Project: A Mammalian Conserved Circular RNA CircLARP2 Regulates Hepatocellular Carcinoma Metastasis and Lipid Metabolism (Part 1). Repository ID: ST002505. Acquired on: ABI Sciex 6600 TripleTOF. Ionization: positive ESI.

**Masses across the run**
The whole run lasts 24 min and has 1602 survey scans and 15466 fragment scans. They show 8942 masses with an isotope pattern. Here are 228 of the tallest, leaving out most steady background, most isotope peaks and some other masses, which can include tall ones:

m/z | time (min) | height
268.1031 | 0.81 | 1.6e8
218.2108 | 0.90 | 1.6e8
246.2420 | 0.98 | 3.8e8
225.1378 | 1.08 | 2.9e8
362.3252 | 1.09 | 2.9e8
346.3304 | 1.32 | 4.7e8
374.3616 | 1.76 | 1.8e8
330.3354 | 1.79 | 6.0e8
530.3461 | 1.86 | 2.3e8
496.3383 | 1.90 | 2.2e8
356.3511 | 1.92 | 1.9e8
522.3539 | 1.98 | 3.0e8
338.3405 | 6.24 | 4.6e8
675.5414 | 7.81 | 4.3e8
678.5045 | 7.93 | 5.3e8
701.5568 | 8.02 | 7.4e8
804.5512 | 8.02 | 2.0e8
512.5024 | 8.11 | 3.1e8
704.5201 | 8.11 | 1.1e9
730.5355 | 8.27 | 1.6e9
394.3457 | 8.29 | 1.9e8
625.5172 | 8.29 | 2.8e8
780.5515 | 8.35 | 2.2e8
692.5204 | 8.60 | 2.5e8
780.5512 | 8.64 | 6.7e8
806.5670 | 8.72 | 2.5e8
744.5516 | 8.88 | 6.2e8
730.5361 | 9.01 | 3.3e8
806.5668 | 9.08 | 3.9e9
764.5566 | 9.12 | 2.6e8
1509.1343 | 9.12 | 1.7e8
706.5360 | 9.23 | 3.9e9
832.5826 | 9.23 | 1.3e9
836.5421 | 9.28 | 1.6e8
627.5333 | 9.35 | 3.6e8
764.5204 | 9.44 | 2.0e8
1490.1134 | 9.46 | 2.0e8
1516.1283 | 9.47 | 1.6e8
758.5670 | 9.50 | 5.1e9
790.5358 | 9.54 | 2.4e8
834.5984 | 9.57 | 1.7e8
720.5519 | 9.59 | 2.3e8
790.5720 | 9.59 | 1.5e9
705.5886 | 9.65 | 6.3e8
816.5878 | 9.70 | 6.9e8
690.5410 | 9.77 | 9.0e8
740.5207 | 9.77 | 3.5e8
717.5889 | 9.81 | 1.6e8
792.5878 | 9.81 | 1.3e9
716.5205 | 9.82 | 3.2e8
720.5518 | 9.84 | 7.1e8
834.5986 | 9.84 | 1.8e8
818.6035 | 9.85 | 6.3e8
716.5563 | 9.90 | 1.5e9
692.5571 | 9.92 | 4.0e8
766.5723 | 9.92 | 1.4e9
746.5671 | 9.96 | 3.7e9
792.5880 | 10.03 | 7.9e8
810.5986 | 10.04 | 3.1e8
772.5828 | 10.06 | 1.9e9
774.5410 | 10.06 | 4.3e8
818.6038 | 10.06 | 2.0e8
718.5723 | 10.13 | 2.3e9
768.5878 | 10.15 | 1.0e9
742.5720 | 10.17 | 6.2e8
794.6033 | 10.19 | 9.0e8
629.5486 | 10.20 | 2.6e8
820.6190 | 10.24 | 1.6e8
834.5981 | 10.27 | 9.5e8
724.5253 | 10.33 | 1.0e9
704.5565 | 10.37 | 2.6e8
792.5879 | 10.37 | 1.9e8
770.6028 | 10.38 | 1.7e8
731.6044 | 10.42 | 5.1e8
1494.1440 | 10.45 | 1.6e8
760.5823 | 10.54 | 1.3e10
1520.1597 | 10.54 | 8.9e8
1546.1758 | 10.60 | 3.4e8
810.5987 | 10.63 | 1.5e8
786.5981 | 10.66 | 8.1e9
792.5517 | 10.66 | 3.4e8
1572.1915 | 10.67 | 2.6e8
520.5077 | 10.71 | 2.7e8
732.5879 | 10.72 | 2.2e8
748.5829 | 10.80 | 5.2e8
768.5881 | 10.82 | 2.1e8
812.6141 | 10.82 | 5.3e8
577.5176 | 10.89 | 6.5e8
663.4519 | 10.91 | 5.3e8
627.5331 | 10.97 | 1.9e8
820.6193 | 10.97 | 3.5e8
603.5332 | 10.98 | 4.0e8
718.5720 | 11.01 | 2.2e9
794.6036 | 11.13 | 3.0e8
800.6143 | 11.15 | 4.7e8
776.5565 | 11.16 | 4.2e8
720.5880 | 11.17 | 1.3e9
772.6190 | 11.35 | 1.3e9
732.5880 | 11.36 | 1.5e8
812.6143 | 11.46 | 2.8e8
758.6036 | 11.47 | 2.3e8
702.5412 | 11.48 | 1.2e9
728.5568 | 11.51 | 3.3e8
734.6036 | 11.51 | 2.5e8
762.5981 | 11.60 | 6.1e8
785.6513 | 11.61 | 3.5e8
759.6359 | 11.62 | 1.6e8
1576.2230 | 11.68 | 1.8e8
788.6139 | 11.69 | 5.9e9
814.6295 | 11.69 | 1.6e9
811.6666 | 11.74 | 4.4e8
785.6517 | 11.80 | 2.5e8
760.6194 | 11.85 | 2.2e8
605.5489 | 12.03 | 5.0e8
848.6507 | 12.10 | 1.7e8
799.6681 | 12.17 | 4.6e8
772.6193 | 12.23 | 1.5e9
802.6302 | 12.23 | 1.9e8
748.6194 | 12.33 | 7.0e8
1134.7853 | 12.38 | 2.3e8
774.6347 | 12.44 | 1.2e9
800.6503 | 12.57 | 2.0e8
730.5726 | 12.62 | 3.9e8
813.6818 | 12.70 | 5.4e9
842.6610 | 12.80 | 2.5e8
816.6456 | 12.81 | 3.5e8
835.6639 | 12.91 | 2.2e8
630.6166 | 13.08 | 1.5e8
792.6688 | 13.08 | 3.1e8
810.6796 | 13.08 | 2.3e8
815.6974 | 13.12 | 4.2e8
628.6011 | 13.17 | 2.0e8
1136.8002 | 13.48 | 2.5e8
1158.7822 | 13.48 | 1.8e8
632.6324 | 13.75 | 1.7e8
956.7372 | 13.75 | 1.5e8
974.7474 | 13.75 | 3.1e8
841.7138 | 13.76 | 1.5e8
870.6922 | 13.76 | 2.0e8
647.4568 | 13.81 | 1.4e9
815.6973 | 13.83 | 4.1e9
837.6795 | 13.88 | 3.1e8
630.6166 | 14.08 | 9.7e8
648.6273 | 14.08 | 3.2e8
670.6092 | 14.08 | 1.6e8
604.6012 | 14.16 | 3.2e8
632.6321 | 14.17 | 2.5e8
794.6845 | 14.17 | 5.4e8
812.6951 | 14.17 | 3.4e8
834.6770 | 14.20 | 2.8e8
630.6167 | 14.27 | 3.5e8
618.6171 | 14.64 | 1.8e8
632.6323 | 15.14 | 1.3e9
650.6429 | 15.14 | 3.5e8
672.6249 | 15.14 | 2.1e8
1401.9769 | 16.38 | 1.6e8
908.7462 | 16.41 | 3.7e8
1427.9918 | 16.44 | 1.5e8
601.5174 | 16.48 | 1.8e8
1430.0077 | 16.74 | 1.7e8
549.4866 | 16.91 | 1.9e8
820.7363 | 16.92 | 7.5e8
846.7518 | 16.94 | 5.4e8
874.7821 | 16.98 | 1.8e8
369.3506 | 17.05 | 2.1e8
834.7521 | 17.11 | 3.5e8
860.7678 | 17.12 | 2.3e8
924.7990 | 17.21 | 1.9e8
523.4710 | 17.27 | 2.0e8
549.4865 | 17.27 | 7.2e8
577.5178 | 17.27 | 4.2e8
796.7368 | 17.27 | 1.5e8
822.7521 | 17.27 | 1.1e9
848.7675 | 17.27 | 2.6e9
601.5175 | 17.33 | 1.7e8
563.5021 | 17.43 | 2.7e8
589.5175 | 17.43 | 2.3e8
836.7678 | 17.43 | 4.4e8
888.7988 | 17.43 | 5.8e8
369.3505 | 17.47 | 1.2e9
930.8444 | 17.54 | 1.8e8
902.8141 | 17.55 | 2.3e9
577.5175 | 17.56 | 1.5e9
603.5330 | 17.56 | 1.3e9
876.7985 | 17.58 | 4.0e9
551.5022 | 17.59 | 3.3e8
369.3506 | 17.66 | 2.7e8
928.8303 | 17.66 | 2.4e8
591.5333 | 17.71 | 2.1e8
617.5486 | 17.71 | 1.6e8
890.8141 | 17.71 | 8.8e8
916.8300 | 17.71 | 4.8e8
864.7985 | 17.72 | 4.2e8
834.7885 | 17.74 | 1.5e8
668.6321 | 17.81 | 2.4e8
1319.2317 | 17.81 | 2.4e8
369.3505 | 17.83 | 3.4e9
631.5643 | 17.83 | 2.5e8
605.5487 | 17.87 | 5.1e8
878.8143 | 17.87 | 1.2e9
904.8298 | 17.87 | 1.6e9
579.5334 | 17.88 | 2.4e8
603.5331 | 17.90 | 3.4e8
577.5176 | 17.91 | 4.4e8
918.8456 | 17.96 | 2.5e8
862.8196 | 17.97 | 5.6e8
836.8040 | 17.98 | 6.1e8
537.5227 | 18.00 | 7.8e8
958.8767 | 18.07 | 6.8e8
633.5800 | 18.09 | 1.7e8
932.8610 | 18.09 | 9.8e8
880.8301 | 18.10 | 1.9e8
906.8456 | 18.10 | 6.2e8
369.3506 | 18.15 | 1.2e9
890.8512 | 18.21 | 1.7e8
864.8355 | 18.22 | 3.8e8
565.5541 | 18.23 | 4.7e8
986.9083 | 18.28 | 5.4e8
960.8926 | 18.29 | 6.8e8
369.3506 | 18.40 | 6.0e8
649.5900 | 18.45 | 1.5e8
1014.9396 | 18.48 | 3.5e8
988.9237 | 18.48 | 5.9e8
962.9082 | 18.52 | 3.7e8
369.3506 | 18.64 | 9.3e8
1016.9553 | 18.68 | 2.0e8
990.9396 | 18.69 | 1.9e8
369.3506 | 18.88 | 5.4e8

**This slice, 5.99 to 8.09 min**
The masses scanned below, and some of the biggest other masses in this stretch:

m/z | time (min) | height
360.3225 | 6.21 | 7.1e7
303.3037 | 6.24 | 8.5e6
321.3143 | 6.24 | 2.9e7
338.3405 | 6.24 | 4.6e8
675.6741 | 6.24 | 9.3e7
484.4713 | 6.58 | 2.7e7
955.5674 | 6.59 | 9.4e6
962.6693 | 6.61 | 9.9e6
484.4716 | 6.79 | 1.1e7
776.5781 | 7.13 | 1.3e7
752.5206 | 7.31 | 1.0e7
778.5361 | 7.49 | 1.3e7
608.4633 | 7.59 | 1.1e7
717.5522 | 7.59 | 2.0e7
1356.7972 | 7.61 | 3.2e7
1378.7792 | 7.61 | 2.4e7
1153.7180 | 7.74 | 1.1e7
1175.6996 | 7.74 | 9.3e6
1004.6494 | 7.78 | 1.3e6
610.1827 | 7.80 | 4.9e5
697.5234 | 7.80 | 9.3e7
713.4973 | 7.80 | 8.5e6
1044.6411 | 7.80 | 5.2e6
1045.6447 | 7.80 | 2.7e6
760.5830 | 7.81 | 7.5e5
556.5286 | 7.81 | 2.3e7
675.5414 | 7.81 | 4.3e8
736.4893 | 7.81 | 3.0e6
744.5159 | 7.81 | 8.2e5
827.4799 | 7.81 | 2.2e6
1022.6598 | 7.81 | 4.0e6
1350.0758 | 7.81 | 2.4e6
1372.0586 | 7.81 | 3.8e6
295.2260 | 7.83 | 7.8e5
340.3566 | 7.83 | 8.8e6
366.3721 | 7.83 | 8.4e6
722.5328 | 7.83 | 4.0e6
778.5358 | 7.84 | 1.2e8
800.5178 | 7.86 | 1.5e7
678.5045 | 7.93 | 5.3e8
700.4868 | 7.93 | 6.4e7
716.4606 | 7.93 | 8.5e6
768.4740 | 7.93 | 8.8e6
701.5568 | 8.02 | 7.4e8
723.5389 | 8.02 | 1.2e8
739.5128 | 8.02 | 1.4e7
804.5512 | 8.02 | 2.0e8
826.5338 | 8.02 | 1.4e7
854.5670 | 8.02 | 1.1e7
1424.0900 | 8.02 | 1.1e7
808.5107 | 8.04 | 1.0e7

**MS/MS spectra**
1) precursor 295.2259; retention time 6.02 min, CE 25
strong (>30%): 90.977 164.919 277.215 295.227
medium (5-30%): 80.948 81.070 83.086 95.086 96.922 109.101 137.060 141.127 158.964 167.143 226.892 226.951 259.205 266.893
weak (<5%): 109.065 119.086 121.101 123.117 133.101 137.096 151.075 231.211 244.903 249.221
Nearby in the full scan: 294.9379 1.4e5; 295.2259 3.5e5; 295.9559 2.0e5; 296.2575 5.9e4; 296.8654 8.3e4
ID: Likely formula C18H30O3 ([M+H]+, ion C18H31O3+). Much of the strong signal is not assigned to this ion.

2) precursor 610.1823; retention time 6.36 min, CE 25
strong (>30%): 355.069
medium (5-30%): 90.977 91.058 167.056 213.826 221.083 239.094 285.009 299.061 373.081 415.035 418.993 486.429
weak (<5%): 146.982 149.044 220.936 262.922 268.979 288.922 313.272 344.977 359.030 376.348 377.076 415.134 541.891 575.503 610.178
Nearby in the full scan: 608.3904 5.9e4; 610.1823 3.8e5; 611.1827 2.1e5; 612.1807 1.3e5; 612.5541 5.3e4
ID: Likely siloxane background ion.

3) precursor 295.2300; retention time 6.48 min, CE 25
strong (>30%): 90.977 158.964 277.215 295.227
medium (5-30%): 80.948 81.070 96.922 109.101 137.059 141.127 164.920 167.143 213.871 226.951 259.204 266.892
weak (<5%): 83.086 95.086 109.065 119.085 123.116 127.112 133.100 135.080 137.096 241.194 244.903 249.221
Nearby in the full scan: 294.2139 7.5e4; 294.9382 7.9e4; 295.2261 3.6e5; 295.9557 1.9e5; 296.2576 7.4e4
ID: By mass alone: 81.070 C6H9+. No confident formula. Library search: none.

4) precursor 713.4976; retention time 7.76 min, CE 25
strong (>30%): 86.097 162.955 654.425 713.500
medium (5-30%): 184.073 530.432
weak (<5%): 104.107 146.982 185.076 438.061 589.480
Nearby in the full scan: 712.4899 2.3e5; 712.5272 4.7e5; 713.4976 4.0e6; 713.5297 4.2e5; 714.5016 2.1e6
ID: Probably SM 32:1;O2, C37H75N2O6P, as [M+K]+. Another ion of the same compound would help confirm this.
Peak assignments:
m/z 86.097 C5H12N+
m/z 162.955 C2H5KO4P+
m/z 654.425 C34H66KNO6P+ (C3H9N lost)
m/z 713.500 C37H75KN2O6P+ (precursor)

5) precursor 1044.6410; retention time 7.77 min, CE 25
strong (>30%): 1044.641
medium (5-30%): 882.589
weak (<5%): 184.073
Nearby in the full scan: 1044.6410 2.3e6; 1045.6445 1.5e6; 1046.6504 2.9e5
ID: Tentatively iGb3Cer d18:0/16:2, CCCC=CCC=CCCCCCCCC(=O)NC(COC1OC(CO)C(OC2OC(CO)C(O)C(OC3OC(CO)C(O)C(O)C3O)C2O)C(O)C1O)C(O)CCCCCCCCCCCCCCC or a related isomer (C52H95NO18, [M+Na]+). Likely class: Sphingolipids. Another ion of the same compound would help confirm this.

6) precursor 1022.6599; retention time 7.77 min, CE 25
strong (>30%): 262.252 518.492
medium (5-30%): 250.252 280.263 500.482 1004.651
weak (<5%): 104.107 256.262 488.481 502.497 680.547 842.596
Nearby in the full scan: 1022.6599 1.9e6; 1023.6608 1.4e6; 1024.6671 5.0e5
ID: Comes out with scan 5, and together they fit one molecule, C52H95NO18, as [M+Na]+ there and [M+H]+ here. That would make the ion C52H96NO18+.
Structure candidates for C52H95NO18 [M+H]+, most likely first:
CCCCCCCCCC=CCCC=CC(O)C(COC1OC(CO)C(OC2OC(CO)C(OC3OC(CO)C(O)C(O)C3O)C(O)C2O)C(O)C1O)NC(=O)CCCCCCCCCCCCCCC, p=10%
something else, p=90%
Peak assignments:
m/z 250.252 C17H32N+
m/z 262.252 C18H32N+
m/z 280.263 C18H34NO+
m/z 488.481 C33H62NO+
m/z 500.482 C34H62NO+
m/z 518.492 C34H64NO2+
m/z 1004.651 C52H94NO17+ (H2O lost)

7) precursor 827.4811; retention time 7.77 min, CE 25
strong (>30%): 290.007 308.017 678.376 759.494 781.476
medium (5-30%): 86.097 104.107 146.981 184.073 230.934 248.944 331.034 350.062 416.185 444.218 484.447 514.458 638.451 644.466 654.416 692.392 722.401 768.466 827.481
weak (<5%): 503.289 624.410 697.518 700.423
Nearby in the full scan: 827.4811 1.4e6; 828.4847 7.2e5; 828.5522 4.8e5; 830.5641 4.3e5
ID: By mass alone: 104.107 C5H14NO+, 86.097 C5H12N+. No confident formula. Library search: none.

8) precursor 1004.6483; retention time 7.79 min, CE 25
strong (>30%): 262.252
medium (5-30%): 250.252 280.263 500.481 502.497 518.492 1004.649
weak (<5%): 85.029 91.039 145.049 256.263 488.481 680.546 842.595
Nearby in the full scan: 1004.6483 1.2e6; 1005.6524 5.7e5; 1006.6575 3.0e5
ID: Best ion formula, uncertain: C52H94NO17+. Another ion of the same compound would help confirm this.
Peak assignments:
m/z 250.252 C17H32N+
m/z 262.252 C18H32N+
m/z 280.263 C18H34NO+
m/z 500.481 C34H62NO+
m/z 502.497 C34H64NO+
m/z 518.492 C34H64NO2+
m/z 1004.649 C52H94NO17+ (precursor)

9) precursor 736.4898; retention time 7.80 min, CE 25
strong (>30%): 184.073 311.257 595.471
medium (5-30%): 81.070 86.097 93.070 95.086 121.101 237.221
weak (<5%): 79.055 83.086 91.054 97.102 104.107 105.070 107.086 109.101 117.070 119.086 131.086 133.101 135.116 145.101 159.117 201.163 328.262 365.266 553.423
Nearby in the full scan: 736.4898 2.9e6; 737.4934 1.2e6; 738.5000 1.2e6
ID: Ion formula C41H71NO8P+; adduct and structure open. Likely class: Glycerophospholipids.
Peak assignments:
m/z 79.055 C6H7+
m/z 81.070 C6H9+
m/z 86.097 C5H12N+
m/z 91.054 C7H7+
m/z 93.070 C7H9+
m/z 95.086 C7H11+
m/z 109.101 C8H13+
m/z 121.101 C9H13+
m/z 131.086 C10H11+
m/z 135.116 C10H15+
m/z 184.073 C5H15NO4P+
m/z 201.163 C15H21+
m/z 237.221 C16H29O+
m/z 311.257 C19H35O3+

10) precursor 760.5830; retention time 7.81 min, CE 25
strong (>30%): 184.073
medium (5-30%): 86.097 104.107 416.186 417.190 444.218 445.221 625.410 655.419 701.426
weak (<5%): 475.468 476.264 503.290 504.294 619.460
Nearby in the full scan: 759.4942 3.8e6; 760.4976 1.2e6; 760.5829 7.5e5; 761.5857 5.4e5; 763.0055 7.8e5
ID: Likely formula C42H82NO8P ([M+H]+, ion C42H83NO8P+). Likely class: Glycerophospholipids. The spectrum may be mixed.
Peak assignments:
m/z 86.097 C5H12N+
m/z 104.107 C5H14NO+
m/z 184.073 C5H15NO4P+

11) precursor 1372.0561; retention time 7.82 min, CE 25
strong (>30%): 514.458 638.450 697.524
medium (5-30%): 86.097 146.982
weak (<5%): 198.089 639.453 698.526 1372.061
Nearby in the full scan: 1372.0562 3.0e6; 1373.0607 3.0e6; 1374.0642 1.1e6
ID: Appears at about the same time as scan 4, and the two masses fit one molecule, C37H75N2O6P, as [M+K]+ there and [2M+Na]+ here. That would make the ion C74H150N4NaO12P2+.

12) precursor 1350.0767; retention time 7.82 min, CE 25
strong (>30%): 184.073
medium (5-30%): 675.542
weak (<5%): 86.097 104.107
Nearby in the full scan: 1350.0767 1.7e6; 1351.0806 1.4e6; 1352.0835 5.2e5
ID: Probably SM 32:1;O2, C37H75N2O6P, as [2M+H]+. Another ion of the same compound would help confirm this.
Peak assignments:
m/z 184.073 C5H15NO4P+

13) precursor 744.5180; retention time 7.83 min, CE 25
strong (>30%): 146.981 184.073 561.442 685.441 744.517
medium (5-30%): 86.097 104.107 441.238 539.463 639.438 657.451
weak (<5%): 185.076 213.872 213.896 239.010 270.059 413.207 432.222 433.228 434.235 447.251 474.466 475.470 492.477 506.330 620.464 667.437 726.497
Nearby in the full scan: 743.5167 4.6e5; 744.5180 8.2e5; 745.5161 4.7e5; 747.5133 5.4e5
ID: By mass alone: 104.107 C5H14NO+, 86.097 C5H12N+. No confident formula. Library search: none.

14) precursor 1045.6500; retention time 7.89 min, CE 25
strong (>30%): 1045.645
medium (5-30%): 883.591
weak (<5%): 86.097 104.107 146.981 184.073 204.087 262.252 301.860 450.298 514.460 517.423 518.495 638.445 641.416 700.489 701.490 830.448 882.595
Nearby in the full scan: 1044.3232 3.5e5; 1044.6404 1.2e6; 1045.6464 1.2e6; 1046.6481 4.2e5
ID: By mass alone: 104.107 C5H14NO+, 86.097 C5H12N+. No confident formula. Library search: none.

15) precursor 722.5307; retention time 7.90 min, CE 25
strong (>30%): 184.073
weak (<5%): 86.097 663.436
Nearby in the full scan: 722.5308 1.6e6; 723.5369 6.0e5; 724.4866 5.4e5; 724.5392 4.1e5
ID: A weak lead: PC 30:0;O, C38H76NO9P, [M+H]+.
Peak assignments:
m/z 184.073 C5H15NO4P+

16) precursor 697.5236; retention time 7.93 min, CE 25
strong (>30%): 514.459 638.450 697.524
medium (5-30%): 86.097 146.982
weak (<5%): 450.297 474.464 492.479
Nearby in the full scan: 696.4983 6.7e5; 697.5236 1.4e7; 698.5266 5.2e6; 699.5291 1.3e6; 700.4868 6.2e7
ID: Elutes with scan 4, and together they fit one molecule, C37H75N2O6P, as [M+K]+ there and [M+Na]+ here. Lipid SM 32:1;O2 (C37H75N2O6P, [M+Na]+); chains and positions are not fixed.
Peak assignments:
m/z 86.097 C5H12N+
m/z 146.982 C2H5NaO4P+
m/z 514.459 C32H61NNaO2+ (C5H14NO4P lost)
m/z 638.450 C34H66NNaO6P+ (C3H9N lost)
m/z 697.524 C37H75N2NaO6P+ (precursor)

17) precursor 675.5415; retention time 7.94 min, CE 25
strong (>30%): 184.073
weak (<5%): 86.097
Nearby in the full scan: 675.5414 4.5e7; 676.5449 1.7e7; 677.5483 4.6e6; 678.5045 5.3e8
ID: Elutes with scan 4, and the two masses fit one molecule, C37H75N2O6P, as [M+K]+ there and [M+H]+ here. So this ion is probably C37H76N2O6P+.
Peak assignments:
m/z 184.073 C5H15NO4P+

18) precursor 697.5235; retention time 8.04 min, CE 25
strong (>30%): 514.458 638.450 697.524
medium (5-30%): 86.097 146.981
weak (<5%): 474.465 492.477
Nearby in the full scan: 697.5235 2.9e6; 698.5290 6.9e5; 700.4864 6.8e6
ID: This mass peaks at the same time as that of scan 4, and together they fit one molecule, C37H75N2O6P, as [M+K]+ there and [M+Na]+ here. Lipid SM 32:1;O2 (C37H75N2O6P, [M+Na]+); chains and positions are not fixed.
Peak assignments:
m/z 86.097 C5H12N+
m/z 146.981 C2H5NaO4P+
m/z 514.458 C32H61NNaO2+ (C5H14NO4P lost)
m/z 697.524 C37H75N2NaO6P+ (precursor)

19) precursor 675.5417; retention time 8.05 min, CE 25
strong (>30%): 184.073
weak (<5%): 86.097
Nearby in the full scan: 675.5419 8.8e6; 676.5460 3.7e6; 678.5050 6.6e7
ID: This mass peaks at the same time as that of scan 4, and the two masses fit one molecule, C37H75N2O6P, as [M+K]+ there and [M+H]+ here. The ion is then C37H76N2O6P+.
Peak assignments:
m/z 184.073 C5H15NO4P+

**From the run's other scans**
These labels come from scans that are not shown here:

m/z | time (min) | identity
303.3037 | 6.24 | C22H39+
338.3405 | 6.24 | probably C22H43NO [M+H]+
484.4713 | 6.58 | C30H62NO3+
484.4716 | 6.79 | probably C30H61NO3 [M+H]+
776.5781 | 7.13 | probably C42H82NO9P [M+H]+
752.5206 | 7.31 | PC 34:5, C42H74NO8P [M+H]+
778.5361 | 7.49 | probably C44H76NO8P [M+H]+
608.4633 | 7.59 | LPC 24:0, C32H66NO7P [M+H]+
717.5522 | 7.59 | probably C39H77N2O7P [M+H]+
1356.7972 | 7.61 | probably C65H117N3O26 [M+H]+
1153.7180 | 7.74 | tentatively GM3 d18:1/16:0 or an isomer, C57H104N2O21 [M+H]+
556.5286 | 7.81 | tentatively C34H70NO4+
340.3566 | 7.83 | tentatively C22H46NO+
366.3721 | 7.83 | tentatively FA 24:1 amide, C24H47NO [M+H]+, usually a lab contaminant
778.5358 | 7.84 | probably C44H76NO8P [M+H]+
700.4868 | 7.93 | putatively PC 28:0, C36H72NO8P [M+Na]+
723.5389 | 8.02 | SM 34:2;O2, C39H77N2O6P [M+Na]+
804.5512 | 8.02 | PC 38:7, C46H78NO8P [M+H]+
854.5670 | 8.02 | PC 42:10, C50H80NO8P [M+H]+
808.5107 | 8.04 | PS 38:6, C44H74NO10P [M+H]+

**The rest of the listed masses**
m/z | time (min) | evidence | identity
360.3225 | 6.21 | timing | probably [M+Na]+ of the molecule that gives 338.3405 (C22H43NO)
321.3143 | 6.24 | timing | probably [M+H-NH3]+ of the molecule that gives 338.3405 (C22H43NO)
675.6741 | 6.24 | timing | probably [2M+H]+ of the molecule that gives 338.3405 (C22H43NO)
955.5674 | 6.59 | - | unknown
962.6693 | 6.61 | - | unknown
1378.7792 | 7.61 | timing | probably [M+Na]+ of the molecule that gives 1356.7972 (C65H117N3O26)
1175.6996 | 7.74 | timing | probably [M+Na]+ of the molecule that gives 1153.7180 (tentatively GM3 d18:1/16:0 or an isomer)
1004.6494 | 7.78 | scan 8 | tentatively C52H94NO17+
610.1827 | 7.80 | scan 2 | probably a siloxane background ion
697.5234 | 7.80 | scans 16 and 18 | SM 32:1;O2, C37H75N2O6P [M+Na]+
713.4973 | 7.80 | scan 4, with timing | probably [M+K]+ of the molecule that gives 697.5234 (SM 32:1;O2)
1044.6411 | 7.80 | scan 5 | tentatively iGb3Cer d18:0/16:2 or an isomer, C52H95NO18 [M+Na]+
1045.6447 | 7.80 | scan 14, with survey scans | probably an isotope peak of 1044.6411
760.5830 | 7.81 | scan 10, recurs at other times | probably C42H82NO8P [M+H]+ (the spectrum may be mixed) (perhaps background, or a peak's tail)
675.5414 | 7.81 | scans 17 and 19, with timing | probably [M+H]+ of the molecule that gives 697.5234 (SM 32:1;O2)
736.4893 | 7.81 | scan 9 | C41H71NO8P+
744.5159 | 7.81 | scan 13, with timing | probably [M+Na]+ of the molecule that gives 722.5328 (tentatively PC 30:0;O)
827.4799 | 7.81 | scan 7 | unknown
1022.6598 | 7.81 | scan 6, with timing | probably [M+H]+ of the molecule that gives 1044.6411 (tentatively iGb3Cer d18:0/16:2 or an isomer)
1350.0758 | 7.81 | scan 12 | likely SM 32:1;O2, C37H75N2O6P [2M+H]+
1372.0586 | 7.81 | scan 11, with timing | probably [2M+Na]+ of the molecule that gives 697.5234 (SM 32:1;O2)
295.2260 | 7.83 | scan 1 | probably C18H30O3 [M+H]+ (the spectrum may be mixed)
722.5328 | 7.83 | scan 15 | tentatively PC 30:0;O, C38H76NO9P [M+H]+
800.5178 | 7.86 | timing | probably [M+Na]+ of the molecule that gives 778.5358 (C44H76NO8P)
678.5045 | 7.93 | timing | probably [M+H]+ of the molecule that gives 700.4868 (putatively PC 28:0)
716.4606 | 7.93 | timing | probably [M+K]+ of the molecule that gives 700.4868 (putatively PC 28:0)
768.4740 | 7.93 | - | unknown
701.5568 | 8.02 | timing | probably [M+H]+ of the molecule that gives 723.5389 (SM 34:2;O2)
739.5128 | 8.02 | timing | probably [M+K]+ of the molecule that gives 723.5389 (SM 34:2;O2)
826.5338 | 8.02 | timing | probably [M+Na]+ of the molecule that gives 804.5512 (PC 38:7)
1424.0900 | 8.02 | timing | probably [2M+Na]+ of the molecule that gives 723.5389 (SM 34:2;O2)

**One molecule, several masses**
- At 6.24 min, 4 masses probably come from one molecule, C22H43NO: 338.3405 [M+H]+, 360.3225 [M+Na]+, 675.6741 [2M+H]+ and 321.3143 [M+H-NH3]+.
- At 7.61 min, 2 masses probably come from one molecule, C65H117N3O26: 1356.7972 [M+H]+ and 1378.7792 [M+Na]+.
- At 7.74 min, 2 masses probably come from one molecule, tentatively GM3 d18:1/16:0 or an isomer (C57H104N2O21): 1153.7180 [M+H]+ and 1175.6996 [M+Na]+.
- At 7.80 min, 4 masses probably come from one molecule, SM 32:1;O2 (C37H75N2O6P): 697.5234 [M+Na]+, 675.5414 [M+H]+, 713.4973 [M+K]+ and 1372.0586 [2M+Na]+.
- At 7.80 min, 2 masses probably come from one molecule, tentatively iGb3Cer d18:0/16:2 or an isomer (C52H95NO18): 1044.6411 [M+Na]+ and 1022.6598 [M+H]+.
- At 7.83 min, 2 masses probably come from one molecule, tentatively PC 30:0;O (C38H76NO9P): 722.5328 [M+H]+ and 744.5159 [M+Na]+.
- At 7.84 min, 2 masses probably come from one molecule, C44H76NO8P: 778.5358 [M+H]+ and 800.5178 [M+Na]+.
- At 7.93 min, 3 masses probably come from one molecule, putatively PC 28:0 (C36H72NO8P): 700.4868 [M+Na]+, 678.5045 [M+H]+ and 716.4606 [M+K]+.
- At 8.02 min, 2 masses probably come from one molecule, PC 38:7 (C46H78NO8P): 804.5512 [M+H]+ and 826.5338 [M+Na]+.
- At 8.02 min, 4 masses probably come from one molecule, SM 34:2;O2 (C39H77N2O6P): 723.5389 [M+Na]+, 701.5568 [M+H]+, 739.5128 [M+K]+ and 1424.0900 [2M+Na]+.